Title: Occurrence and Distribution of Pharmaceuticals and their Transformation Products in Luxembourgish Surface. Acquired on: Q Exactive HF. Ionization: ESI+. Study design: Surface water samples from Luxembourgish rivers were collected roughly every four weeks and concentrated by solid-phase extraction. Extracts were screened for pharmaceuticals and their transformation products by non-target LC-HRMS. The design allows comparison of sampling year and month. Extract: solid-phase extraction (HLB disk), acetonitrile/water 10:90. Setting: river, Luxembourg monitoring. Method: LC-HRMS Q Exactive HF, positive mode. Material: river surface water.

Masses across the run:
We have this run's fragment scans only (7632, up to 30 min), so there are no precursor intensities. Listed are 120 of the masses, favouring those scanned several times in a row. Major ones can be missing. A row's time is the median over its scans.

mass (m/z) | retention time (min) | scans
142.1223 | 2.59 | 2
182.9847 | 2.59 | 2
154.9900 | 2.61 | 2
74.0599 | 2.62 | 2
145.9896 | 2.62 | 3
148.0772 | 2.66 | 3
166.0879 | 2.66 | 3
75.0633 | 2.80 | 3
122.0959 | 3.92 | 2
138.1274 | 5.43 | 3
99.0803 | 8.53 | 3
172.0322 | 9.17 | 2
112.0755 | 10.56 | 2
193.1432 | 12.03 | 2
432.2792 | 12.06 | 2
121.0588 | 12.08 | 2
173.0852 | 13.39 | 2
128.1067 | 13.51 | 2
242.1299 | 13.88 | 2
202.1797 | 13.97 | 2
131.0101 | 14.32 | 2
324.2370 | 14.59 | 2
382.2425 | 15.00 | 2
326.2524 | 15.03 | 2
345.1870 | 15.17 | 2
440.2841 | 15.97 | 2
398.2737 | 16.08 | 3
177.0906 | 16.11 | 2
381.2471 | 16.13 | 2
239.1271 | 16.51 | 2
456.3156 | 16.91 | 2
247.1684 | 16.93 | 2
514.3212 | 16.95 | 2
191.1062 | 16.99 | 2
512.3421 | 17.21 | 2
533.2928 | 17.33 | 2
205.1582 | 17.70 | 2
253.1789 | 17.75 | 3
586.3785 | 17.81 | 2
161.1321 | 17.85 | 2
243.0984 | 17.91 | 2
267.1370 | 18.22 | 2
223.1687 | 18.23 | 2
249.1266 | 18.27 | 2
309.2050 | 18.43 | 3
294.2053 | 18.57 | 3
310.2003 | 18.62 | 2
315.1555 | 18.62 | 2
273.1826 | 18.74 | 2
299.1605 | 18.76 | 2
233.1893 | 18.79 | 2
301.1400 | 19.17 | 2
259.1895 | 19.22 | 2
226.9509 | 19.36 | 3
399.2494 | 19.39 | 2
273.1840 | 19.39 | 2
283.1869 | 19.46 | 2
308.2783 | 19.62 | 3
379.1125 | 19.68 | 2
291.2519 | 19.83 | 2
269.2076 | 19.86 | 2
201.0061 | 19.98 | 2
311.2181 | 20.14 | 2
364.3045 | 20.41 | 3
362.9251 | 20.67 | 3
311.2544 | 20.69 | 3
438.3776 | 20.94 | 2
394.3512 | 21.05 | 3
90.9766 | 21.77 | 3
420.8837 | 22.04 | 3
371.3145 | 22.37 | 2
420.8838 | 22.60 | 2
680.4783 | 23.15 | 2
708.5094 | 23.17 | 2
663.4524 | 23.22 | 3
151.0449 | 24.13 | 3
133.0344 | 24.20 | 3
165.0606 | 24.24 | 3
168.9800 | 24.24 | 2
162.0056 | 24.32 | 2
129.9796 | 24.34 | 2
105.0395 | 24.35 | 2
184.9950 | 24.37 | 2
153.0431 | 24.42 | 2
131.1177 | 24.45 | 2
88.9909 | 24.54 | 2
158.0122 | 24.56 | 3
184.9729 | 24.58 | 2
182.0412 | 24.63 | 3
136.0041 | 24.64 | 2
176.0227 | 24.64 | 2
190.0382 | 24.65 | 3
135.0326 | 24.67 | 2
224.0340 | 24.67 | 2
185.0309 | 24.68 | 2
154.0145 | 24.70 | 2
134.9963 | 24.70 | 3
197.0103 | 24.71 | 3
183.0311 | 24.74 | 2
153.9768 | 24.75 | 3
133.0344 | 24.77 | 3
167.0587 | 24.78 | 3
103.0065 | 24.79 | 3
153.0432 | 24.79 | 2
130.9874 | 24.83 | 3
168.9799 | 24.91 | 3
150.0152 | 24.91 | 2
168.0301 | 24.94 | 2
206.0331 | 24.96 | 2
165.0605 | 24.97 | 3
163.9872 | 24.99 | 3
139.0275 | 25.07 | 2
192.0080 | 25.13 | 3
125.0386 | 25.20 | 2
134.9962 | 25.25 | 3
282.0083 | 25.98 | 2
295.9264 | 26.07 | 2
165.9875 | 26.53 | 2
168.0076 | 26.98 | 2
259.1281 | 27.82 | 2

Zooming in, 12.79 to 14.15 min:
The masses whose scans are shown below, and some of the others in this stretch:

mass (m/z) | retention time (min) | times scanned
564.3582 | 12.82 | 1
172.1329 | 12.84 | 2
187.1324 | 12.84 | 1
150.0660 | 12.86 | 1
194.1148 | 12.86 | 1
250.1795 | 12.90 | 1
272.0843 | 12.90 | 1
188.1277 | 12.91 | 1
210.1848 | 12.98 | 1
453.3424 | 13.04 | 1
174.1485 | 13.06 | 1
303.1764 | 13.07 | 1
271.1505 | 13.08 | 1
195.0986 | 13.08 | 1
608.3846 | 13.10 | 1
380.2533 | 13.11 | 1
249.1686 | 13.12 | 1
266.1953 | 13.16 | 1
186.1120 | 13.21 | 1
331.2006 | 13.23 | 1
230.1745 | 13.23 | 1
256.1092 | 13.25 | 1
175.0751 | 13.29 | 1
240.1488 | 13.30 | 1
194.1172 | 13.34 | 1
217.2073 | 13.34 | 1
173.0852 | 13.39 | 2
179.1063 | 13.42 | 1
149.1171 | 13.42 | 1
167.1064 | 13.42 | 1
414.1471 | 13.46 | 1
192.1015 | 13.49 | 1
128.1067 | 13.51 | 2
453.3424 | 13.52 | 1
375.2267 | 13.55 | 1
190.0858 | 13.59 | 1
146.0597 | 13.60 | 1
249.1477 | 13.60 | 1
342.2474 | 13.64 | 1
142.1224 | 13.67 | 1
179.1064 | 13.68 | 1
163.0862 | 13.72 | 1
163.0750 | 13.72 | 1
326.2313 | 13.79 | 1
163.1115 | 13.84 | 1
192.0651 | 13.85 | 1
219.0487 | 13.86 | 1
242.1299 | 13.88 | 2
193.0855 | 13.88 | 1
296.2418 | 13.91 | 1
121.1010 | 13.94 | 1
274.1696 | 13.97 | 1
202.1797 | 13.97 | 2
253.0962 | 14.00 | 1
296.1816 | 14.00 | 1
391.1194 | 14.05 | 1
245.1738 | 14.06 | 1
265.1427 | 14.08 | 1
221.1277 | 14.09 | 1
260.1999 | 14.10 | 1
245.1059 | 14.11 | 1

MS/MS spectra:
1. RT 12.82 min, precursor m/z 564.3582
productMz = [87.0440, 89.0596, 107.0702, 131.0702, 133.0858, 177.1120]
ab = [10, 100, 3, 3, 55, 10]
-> Level 3: C24H50O13 | [M+NH4]+ | dodecaethylene glycol or isomer | C(COCCO)OCCOCCOCCOCCOCCOCCOCCOCCOCCOCCO.
Annotated peaks:
- m/z 87.0440 C4H7O2+
- m/z 89.0596 C4H9O2+
- m/z 131.0702 C6H11O3+
- m/z 133.0858 C6H13O3+
- m/z 177.1120 C8H17O4+

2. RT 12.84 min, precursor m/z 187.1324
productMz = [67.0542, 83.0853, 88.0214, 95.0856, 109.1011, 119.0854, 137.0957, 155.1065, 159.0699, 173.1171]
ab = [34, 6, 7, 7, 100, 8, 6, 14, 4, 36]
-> Ion C10H19O3+, likely [M+H]+ of C10H18O3; structure open. (p = 0.97).
Annotated peaks:
- m/z 67.0542 C5H7+
- m/z 83.0853 C6H11+
- m/z 95.0856 C7H11+ (C3H8O3 lost)
- m/z 109.1011 C8H13+ (C2H6O3 lost)
- m/z 119.0854 C9H11+
- m/z 137.0957 C9H13O+
- m/z 155.1065 C9H15O2+ (CH4O lost)
- m/z 173.1171 C9H17O3+ (CH2 lost)
Candidates for C10H18O3 [M+H]+, with the chance of each:
- Methyl 9-oxononanoate, COC(=O)CCCCCCCC=O 33%
- none of these 67%

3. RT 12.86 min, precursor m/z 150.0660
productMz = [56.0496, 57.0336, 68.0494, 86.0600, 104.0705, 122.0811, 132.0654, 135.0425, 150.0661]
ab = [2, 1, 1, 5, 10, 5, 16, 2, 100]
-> Tentative composition C7H8N3O+.

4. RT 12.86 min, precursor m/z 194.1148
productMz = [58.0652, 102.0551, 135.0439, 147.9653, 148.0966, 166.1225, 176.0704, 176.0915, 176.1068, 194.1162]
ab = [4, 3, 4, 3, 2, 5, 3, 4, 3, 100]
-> Composition C9H17NNaO2+; not identified further. This ion alone may not settle the call.

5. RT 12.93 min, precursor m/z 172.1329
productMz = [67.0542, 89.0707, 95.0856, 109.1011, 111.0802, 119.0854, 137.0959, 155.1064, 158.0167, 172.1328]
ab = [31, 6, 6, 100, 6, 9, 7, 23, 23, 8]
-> Composition C9H18NO2+; not identified further. (p = 1.00).
Annotated peaks:
- m/z 67.0542 C5H7+
- m/z 95.0856 C7H11+ (C2H7NO2 lost)
- m/z 109.1011 C8H13+ (CH5NO2 lost)
- m/z 111.0802 C7H11O+ (C2H7NO lost)
- m/z 119.0854 C9H11+ (2 H2O + NH3 lost)
- m/z 137.0959 C9H13O+ (H2O + NH3 lost)
- m/z 155.1064 C9H15O2+ (NH3 lost)
- m/z 172.1328 precursor

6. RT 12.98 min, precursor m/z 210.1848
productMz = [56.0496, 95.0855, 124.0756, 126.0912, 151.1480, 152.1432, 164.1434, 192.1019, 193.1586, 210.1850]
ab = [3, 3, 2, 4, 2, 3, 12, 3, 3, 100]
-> Tentative composition C13H24NO+. (p = 0.76).
Annotated peaks:
- m/z 56.0496 C3H6N+
- m/z 95.0855 C7H11+
- m/z 124.0756 C7H10NO+ (C6H14 lost)
- m/z 126.0912 C7H12NO+ (C6H12 lost)
- m/z 151.1480 C11H19+ (C2H5NO lost)
- m/z 152.1432 C10H18N+ (C3H6O lost)
- m/z 164.1434 C11H18N+ (C2H6O lost)
- m/z 193.1586 C13H21O+ (NH3 lost)
- m/z 210.1850 precursor

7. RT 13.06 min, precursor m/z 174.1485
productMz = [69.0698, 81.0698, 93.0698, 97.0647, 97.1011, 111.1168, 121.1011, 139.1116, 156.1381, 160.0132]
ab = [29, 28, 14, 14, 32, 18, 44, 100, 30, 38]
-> Ion C9H20NO2+, likely [M+H]+ of C9H19NO2; structure open. (p = 0.88). Class: Fatty Acyls.
Annotated peaks:
- m/z 69.0698 C5H9+
- m/z 81.0698 C6H9+
- m/z 93.0698 C7H9+
- m/z 97.0647 C6H9O+
- m/z 97.1011 C7H13+ (C2H7NO2 lost)
- m/z 111.1168 C8H15+ (CH5NO2 lost)
- m/z 121.1011 C9H13+ (2 H2O + NH3 lost)
- m/z 139.1116 C9H15O+ (H2O + NH3 lost)
- m/z 156.1381 C9H18NO+ (H2O lost)

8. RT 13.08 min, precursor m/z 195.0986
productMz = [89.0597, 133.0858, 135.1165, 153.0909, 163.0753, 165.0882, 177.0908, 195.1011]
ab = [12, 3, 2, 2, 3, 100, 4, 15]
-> Tentative composition C9H16NaO3+. (p = 0.65).
Annotated peaks:
- m/z 89.0597 C4H9O2+
- m/z 165.0882 C8H14NaO2+ (CH2O lost)
- m/z 195.1011 precursor

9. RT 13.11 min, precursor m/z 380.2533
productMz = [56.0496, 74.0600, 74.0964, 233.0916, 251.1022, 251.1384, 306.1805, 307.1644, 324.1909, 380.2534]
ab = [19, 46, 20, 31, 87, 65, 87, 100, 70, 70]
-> [M+H]+ of Celiprolol (C20H33N3O4); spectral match. CCN(CC)C(=O)Nc1ccc(OCC(O)CNC(C)(C)C)c(C(C)=O)c1.
Annotated peaks:
- m/z 56.0496 C3H6N+
- m/z 74.0600 C3H8NO+
- m/z 74.0964 C4H12N+
- m/z 251.1022 C12H15N2O4+
- m/z 251.1384 C13H19N2O3+ (*Oc1ccc(NC(=O)N(CC)CC)cc1C(C)=O)
- m/z 306.1805 C16H24N3O3+ (C4H10O lost)
- m/z 307.1644 C16H23N2O4+ (C4H11N lost)
- m/z 324.1909 C16H26N3O4+ (*NCC(O)COc1ccc(NC(=O)N(CC)CC)cc1C(C)=O)
- m/z 380.2534 precursor

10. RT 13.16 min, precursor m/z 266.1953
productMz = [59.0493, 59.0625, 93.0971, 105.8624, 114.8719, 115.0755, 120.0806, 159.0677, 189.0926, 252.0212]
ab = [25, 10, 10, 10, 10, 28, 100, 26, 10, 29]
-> Small ions: 120.0806 C8H10N+, 59.0493 C3H7O+. Commonly read as 120.0806 (phenylalanine immonium), though other structures fit. Formula candidates: C12H28NO5+, score 0.23.

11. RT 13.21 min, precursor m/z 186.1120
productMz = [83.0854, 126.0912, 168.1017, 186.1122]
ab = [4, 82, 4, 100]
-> Composition C9H16NO3+; not identified further. (p = 0.99).
Annotated peaks:
- m/z 83.0854 C6H11+
- m/z 126.0912 C7H12NO+ (C2H4O2 lost)
- m/z 168.1017 C9H14NO2+ (H2O lost)
- m/z 186.1122 precursor

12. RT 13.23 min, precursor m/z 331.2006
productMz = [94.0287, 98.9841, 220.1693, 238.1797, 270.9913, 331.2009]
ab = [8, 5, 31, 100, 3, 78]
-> Formula candidates: C19H27N2O3+, score 0.58. The first would be C19H26N2O3 as [M+H]+. Under C19H27N2O3+: fragments: 238.1797 C14H24NO2+, 220.1693 C14H22NO+, 94.0287 C5H4NO+.

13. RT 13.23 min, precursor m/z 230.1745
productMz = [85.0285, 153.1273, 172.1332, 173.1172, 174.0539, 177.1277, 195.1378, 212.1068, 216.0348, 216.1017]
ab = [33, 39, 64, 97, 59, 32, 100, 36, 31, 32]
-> Composition C12H24NO3+; not identified further. (p = 0.97).
Annotated peaks:
- m/z 85.0285 C4H5O2+
- m/z 153.1273 C10H17O+ (C2H7NO2 lost)
- m/z 172.1332 C9H18NO2+ (C3H6O lost)
- m/z 173.1172 C9H17O3+ (C3H7N lost)
- m/z 177.1277 C12H17O+ (2 H2O + NH3 lost)
- m/z 195.1378 C12H19O2+ (H2O + NH3 lost)

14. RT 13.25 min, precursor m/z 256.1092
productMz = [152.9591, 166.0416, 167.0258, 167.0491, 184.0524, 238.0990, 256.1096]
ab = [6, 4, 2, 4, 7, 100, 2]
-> Putatively Radafaxine (C13H18ClNO2, [M+H]+): CC1NC(C)(C)COC1(O)c1cccc(Cl)c1 The spectrum does not separate it from hydroxybupropion (CC(NC(C)(C)CO)C(=O)c1cccc(Cl)c1). Belongs to Oxazinanes.
Annotated peaks:
- m/z 166.0416 C9H9ClN+ (C4H10O2 lost)
- m/z 167.0258 C9H8ClO+ (C4H11NO lost)
- m/z 184.0524 C9H11ClNO+ (C4H8O lost)
- m/z 238.0990 C13H17ClNO+ (H2O lost)
- m/z 256.1096 precursor

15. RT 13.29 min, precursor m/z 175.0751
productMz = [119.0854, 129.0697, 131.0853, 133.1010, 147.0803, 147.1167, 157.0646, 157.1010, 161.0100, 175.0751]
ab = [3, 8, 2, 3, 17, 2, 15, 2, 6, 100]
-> Composition C11H11O2+; not identified further. (p = 1.00).
Annotated peaks:
- m/z 119.0854 C9H11+ (C2O2 lost)
- m/z 129.0697 C10H9+ (CH2O2 lost)
- m/z 131.0853 C10H11+ (CO2 lost)
- m/z 147.0803 C10H11O+ (CO lost)
- m/z 157.0646 C11H9O+ (H2O lost)
- m/z 175.0751 precursor

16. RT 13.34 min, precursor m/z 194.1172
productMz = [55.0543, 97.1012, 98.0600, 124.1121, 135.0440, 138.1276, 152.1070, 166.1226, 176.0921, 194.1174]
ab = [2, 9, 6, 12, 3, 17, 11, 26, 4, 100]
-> Composition C11H16NO2+; not identified further. (p = 0.92).
Annotated peaks:
- m/z 55.0543 C4H7+
- m/z 97.1012 C7H13+ (C4H3NO2 lost)
- m/z 98.0600 C5H8NO+ (C6H8O lost)
- m/z 124.1121 C8H14N+ (C3H2O2 lost)
- m/z 135.0440 C8H7O2+ (C3H9N lost)
- m/z 138.1276 C9H16N+ (C2O2 lost)
- m/z 152.1070 C9H14NO+ (C2H2O lost)
- m/z 166.1226 C10H16NO+ (CO lost)
- m/z 194.1174 precursor

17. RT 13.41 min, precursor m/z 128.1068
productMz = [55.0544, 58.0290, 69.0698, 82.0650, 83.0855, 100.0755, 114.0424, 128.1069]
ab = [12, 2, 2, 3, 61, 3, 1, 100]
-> Composition C7H14NO+; not identified further. (p = 1.00).
Annotated peaks:
- m/z 55.0544 C4H7+ (C3H7NO lost)
- m/z 82.0650 C5H8N+ (C2H6O lost)
- m/z 83.0855 C6H11+ (CH3NO lost)
- m/z 100.0755 C5H10NO+ (C2H4 lost)
- m/z 128.1069 precursor

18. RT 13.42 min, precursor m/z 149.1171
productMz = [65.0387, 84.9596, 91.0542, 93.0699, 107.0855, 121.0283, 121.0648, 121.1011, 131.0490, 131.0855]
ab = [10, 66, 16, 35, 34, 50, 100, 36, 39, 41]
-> No annotation.

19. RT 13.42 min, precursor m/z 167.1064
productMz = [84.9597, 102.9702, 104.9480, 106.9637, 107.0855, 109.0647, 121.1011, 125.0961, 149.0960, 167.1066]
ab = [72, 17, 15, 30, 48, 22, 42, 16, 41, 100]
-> Composition C10H15O2+; not identified further. (p = 1.00).
Annotated peaks:
- m/z 107.0855 C8H11+ (C2H4O2 lost)
- m/z 109.0647 C7H9O+ (C3H6O lost)
- m/z 121.1011 C9H13+ (CH2O2 lost)
- m/z 125.0961 C8H13O+ (C2H2O lost)
- m/z 149.0960 C10H13O+ (H2O lost)
- m/z 167.1066 precursor

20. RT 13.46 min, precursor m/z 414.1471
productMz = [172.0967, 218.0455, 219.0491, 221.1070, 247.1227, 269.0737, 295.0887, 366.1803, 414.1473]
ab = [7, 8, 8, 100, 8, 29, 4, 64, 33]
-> Ion C21H24N3O4S+, likely [M+H]+ of C21H23N3O4S; structure open. (p = 0.98).
Annotated peaks:
- m/z 172.0967 C8H14NO3+
- m/z 218.0455 C11H8NO4+
- m/z 221.1070 C15H13N2+
- m/z 247.1227 C17H15N2+
- m/z 269.0737 C15H13N2OS+
- m/z 366.1803 C21H24N3O3+ (OS lost)
- m/z 414.1473 precursor
Candidates for C21H23N3O4S [M+H]+, with the chance of each:
- O=C(O)COCCN1CCN(C2=Nc3ccccc3S(=O)c3ccccc32)CC1 (in silico) 20%
- none of these 80%

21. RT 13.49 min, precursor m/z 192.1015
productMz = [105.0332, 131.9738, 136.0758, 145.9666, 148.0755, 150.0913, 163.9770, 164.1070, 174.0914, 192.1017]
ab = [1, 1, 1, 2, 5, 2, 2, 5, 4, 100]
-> Composition C11H14NO2+; not identified further. (p = 0.98).
Annotated peaks:
- m/z 105.0332 C7H5O+ (C4H9NO lost)
- m/z 136.0758 C8H10NO+ (C3H4O lost)
- m/z 148.0755 C9H10NO+ (C2H4O lost)
- m/z 150.0913 C9H12NO+ (C2H2O lost)
- m/z 164.1070 C10H14NO+ (CO lost)
- m/z 174.0914 C11H12NO+ (H2O lost)
- m/z 192.1017 precursor

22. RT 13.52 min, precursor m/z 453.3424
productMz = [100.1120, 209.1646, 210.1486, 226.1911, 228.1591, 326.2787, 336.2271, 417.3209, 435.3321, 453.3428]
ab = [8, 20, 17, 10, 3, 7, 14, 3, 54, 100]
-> Composition C24H45N4O4+; not identified further. (p = 1.00).
Annotated peaks:
- m/z 100.1120 C6H14N+
- m/z 209.1646 C12H21N2O+
- m/z 210.1486 C12H20NO2+
- m/z 226.1911 C12H24N3O+
- m/z 228.1591 C12H22NO3+
- m/z 326.2787 C18H36N3O2+
- m/z 336.2271 C18H30N3O3+
- m/z 417.3209 C24H41N4O2+ (2 H2O lost)
- m/z 435.3321 C24H43N4O3+ (H2O lost)
- m/z 453.3428 precursor

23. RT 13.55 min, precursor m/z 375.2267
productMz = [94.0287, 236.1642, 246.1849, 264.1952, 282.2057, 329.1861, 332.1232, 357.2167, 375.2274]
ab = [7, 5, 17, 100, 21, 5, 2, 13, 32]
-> Formula C21H30N2O4 ([M+H]+), rings plus double bonds: 8. No structure assigned.
Annotated peaks:
- m/z 94.0287 C5H4NO+
- m/z 236.1642 C14H22NO2+
- m/z 246.1849 C16H24NO+
- m/z 264.1952 C16H26NO2+
- m/z 282.2057 C16H28NO3+ (C5H3NO lost)
- m/z 329.1861 C19H25N2O3+ (C2H6O lost)
- m/z 357.2167 C21H29N2O3+ (H2O lost)
- m/z 375.2274 precursor

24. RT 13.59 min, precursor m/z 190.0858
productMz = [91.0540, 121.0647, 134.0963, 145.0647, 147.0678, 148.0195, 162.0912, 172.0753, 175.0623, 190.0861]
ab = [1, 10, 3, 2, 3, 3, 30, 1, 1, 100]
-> Composition C11H12NO2+; not identified further. (p = 1.00).
Annotated peaks:
- m/z 121.0647 C8H9O+ (C3H3NO lost)
- m/z 134.0963 C9H12N+ (C2O2 lost)
- m/z 145.0647 C10H9O+ (CH3NO lost)
- m/z 147.0678 C9H9NO+•
- m/z 162.0912 C10H12NO+ (CO lost)
- m/z 172.0753 C11H10NO+ (H2O lost)
- m/z 190.0861 precursor

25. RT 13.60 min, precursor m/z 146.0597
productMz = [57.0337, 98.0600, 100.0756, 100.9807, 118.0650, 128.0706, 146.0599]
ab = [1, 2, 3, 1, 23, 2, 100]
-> Composition C9H8NO+; not identified further. (p = 0.99).
Annotated peaks:
- m/z 57.0337 C3H5O+ (C6H3N lost)
- m/z 118.0650 C8H8N+ (CO lost)
- m/z 146.0599 precursor

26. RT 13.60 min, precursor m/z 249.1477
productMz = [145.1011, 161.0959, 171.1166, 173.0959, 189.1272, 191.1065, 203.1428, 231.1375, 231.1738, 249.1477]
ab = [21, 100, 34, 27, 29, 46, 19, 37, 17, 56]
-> Composition C15H21O3+; not identified further. (p = 0.98). Class: Prenol lipids. This scan alone may not settle the call.
Annotated peaks:
- m/z 145.1011 C11H13+
- m/z 161.0959 C11H13O+ (C4H8O2 lost)
- m/z 171.1166 C13H15+ (C2H6O3 lost)
- m/z 173.0959 C12H13O+ (C3H8O2 lost)
- m/z 189.1272 C13H17O+ (C2H4O2 lost)
- m/z 191.1065 C12H15O2+ (C3H6O lost)
- m/z 203.1428 C14H19O+ (CH2O2 lost)
- m/z 231.1375 C15H19O2+ (H2O lost)
- m/z 249.1477 precursor

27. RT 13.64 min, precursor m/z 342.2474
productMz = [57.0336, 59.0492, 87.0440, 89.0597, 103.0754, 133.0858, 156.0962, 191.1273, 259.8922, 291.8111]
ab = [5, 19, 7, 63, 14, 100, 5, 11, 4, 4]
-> Ion C15H36NO7+, likely [M+NH4]+ of C15H32O7; structure open. (p = 0.90). Class: Organooxygen compounds.
Annotated peaks:
- m/z 57.0336 C3H5O+
- m/z 59.0492 C3H7O+
- m/z 87.0440 C4H7O2+
- m/z 89.0597 C4H9O2+
- m/z 103.0754 C5H11O2+
- m/z 133.0858 C6H13O3+
Candidates for C15H32O7 [M+NH4]+, with the chance of each:
- CC(CO)OCC(C)OCC(C)OCCOCCOCCO (in silico) 6%
- CC(O)COC(C)COC(C)COCCOCCOCCO (in silico) 6%
- CCOCCOCCOCCOCCOCCOCCOC 6%
- none of these 82%

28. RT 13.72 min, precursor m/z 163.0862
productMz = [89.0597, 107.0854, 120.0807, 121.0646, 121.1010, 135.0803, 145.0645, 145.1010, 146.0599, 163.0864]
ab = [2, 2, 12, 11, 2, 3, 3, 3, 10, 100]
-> Ion C9H11N2O+, likely [M+H]+ of C9H10N2O; structure open. (p = 0.74).
Annotated peaks:
- m/z 107.0854 C8H11+ (CN2O lost)
- m/z 120.0807 C8H10N+ (HNCO lost)
- m/z 121.0646 C8H9O+ (CH2N2 lost)
- m/z 146.0599 C9H8NO+ (NH3 lost)
- m/z 163.0864 precursor
Candidates for C9H10N2O [M+H]+, with the chance of each:
- Aminorex, NC1=NCC(c2ccccc2)O1 34%
- 1,2,4,5-tetrahydro-2,4-benzodiazepin-3-one, O=C1NCc2ccccc2CN1 21%
- none of these 45%

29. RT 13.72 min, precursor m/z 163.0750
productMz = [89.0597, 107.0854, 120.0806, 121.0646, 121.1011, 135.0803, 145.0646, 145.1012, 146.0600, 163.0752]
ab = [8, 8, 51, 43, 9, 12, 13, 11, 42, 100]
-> Neutral losses: H2O to 145.0646, CO to 135.0803, C2H2O to 121.0646. Small ions: 107.0854 C8H11+.

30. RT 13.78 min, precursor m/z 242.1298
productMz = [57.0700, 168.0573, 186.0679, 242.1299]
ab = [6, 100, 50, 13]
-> [M+H]+ of C13H20ClNO: threo-Dihydrobupropion, CC(NC(C)(C)C)C(O)c1cccc(Cl)c1. (p = 0.97). Class: Benzene and substituted derivatives.
Annotated peaks:
- m/z 57.0700 C4H9+ (*C(C)(C)C)
- m/z 168.0573 C9H11ClN+ (C4H10O lost)
- m/z 186.0679 C9H13ClNO+ (*NC(C)C(O)c1cccc(Cl)c1)
- m/z 242.1299 precursor
Candidates for C13H20ClNO [M+H]+, with the chance of each:
- threo-Dihydrobupropion, CC(NC(C)(C)C)C(O)c1cccc(Cl)c1 97%
- none of these 3%

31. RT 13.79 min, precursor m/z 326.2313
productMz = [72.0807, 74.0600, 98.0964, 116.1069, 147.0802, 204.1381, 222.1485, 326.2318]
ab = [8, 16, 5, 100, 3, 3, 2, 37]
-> [M+H]+, C18H31NO4, CC(C)NCC(O)COc1ccc(COCCOC(C)C)cc1, Bisoprolol [level 2].
Annotated peaks:
- m/z 72.0807 C4H10N+ (*CNC(C)C)
- m/z 74.0600 C3H8NO+
- m/z 98.0964 C6H12N+
- m/z 116.1069 C6H14NO+ (*CC(O)CNC(C)C)
- m/z 147.0802 C10H11O+
- m/z 222.1485 C13H20NO2+ (*Cc1ccc(OCC(O)CNC(C)C)cc1)
- m/z 326.2318 precursor

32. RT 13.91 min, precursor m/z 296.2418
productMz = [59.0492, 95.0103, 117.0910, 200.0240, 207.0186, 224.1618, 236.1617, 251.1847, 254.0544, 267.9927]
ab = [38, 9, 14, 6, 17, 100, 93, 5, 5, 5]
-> Tentative composition C14H34NO5+. This spectrum alone may not be enough to confirm it. (p = 0.55).
Annotated peaks:
- m/z 59.0492 C3H7O+
- m/z 117.0910 C6H13O2+
- m/z 251.1847 C12H27O5+ (C2H7N lost)
Candidates for C14H30O5 [M+NH4]+, with the chance of each:
- 1-[2-[2-[2-(2-ethoxyethoxy)ethoxy]ethoxy]ethoxy]butane, CCCCOCCOCCOCCOCCOCC 26%
- none of these 74%

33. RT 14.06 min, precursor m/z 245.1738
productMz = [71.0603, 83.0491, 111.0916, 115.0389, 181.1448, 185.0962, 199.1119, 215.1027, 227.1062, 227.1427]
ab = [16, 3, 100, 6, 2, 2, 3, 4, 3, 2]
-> Small ions: 115.0389 C5H7O3+, 111.0916 C6H11N2+, 71.0603 C3H7N2+.

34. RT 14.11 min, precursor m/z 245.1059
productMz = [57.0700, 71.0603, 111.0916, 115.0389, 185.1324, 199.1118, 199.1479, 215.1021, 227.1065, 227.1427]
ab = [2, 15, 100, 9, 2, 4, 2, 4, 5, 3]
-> Small ions: 111.0916 C6H11N2+, 71.0603 C3H7N2+.

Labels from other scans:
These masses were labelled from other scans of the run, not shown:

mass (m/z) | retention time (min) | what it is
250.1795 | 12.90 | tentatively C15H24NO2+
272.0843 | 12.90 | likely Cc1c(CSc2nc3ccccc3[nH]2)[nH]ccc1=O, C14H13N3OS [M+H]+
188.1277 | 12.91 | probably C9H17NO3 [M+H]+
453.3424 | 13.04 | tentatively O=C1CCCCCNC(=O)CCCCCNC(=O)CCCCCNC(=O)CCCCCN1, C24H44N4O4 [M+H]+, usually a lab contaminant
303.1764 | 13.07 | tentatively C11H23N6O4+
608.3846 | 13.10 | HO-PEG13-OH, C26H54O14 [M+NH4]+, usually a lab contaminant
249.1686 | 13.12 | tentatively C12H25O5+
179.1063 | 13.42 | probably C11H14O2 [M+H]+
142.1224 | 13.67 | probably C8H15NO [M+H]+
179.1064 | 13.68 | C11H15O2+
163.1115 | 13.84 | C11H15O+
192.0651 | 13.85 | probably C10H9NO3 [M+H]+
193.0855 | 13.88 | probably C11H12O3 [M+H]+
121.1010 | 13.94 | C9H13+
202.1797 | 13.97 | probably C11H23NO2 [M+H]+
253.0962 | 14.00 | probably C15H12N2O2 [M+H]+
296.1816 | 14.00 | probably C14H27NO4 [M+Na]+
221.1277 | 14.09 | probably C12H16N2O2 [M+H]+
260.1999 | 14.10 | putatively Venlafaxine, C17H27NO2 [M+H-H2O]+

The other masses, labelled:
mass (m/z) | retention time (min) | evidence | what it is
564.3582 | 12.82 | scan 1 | tentatively dodecaethylene glycol or an isomer, C24H50O13 [M+NH4]+, usually a lab contaminant
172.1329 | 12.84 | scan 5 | C9H18NO2+
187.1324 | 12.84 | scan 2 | probably C10H18O3 [M+H]+
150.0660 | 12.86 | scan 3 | tentatively C7H8N3O+
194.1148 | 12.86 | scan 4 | probably C9H17NNaO2+
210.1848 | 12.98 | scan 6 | tentatively C13H24NO+
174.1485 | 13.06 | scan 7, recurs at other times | probably C9H19NO2 [M+H]+ (perhaps background, or a peak's tail)
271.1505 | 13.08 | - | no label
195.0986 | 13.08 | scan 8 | tentatively C9H16NaO3+
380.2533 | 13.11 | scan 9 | putatively Celiprolol, C20H33N3O4 [M+H]+
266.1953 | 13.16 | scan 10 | no label
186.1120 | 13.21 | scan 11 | C9H16NO3+
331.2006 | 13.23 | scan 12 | no label
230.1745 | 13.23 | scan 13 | C12H24NO3+
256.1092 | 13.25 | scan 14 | putatively Radafaxine or an isomer, C13H18ClNO2 [M+H]+
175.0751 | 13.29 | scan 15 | C11H11O2+
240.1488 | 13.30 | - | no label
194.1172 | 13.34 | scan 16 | C11H16NO2+
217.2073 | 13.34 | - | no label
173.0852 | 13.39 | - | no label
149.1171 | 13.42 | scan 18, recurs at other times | no label (perhaps background, or a peak's tail)
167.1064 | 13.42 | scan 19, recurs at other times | C10H15O2+ (perhaps background, or a peak's tail)
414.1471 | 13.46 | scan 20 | probably C21H23N3O4S [M+H]+
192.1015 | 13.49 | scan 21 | C11H14NO2+
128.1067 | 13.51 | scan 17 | C7H14NO+
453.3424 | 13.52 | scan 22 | C24H45N4O4+
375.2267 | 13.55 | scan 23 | probably C21H30N2O4 [M+H]+
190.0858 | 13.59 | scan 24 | C11H12NO2+
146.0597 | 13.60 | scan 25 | C9H8NO+
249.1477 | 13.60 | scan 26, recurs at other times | probably C15H21O3+ (perhaps background, or a peak's tail)
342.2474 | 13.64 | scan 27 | probably C15H32O7 [M+NH4]+
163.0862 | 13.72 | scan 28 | probably C9H10N2O [M+H]+
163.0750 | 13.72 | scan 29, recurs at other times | no label (perhaps background, or a peak's tail)
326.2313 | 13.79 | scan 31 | putatively Bisoprolol, C18H31NO4 [M+H]+
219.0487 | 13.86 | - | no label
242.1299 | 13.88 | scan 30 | threo-Dihydrobupropion, C13H20ClNO [M+H]+
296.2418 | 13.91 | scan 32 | tentatively C14H34NO5+
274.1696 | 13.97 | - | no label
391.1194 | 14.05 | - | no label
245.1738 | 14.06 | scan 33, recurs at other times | no label (perhaps background, or a peak's tail)
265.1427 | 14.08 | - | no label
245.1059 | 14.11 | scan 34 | no label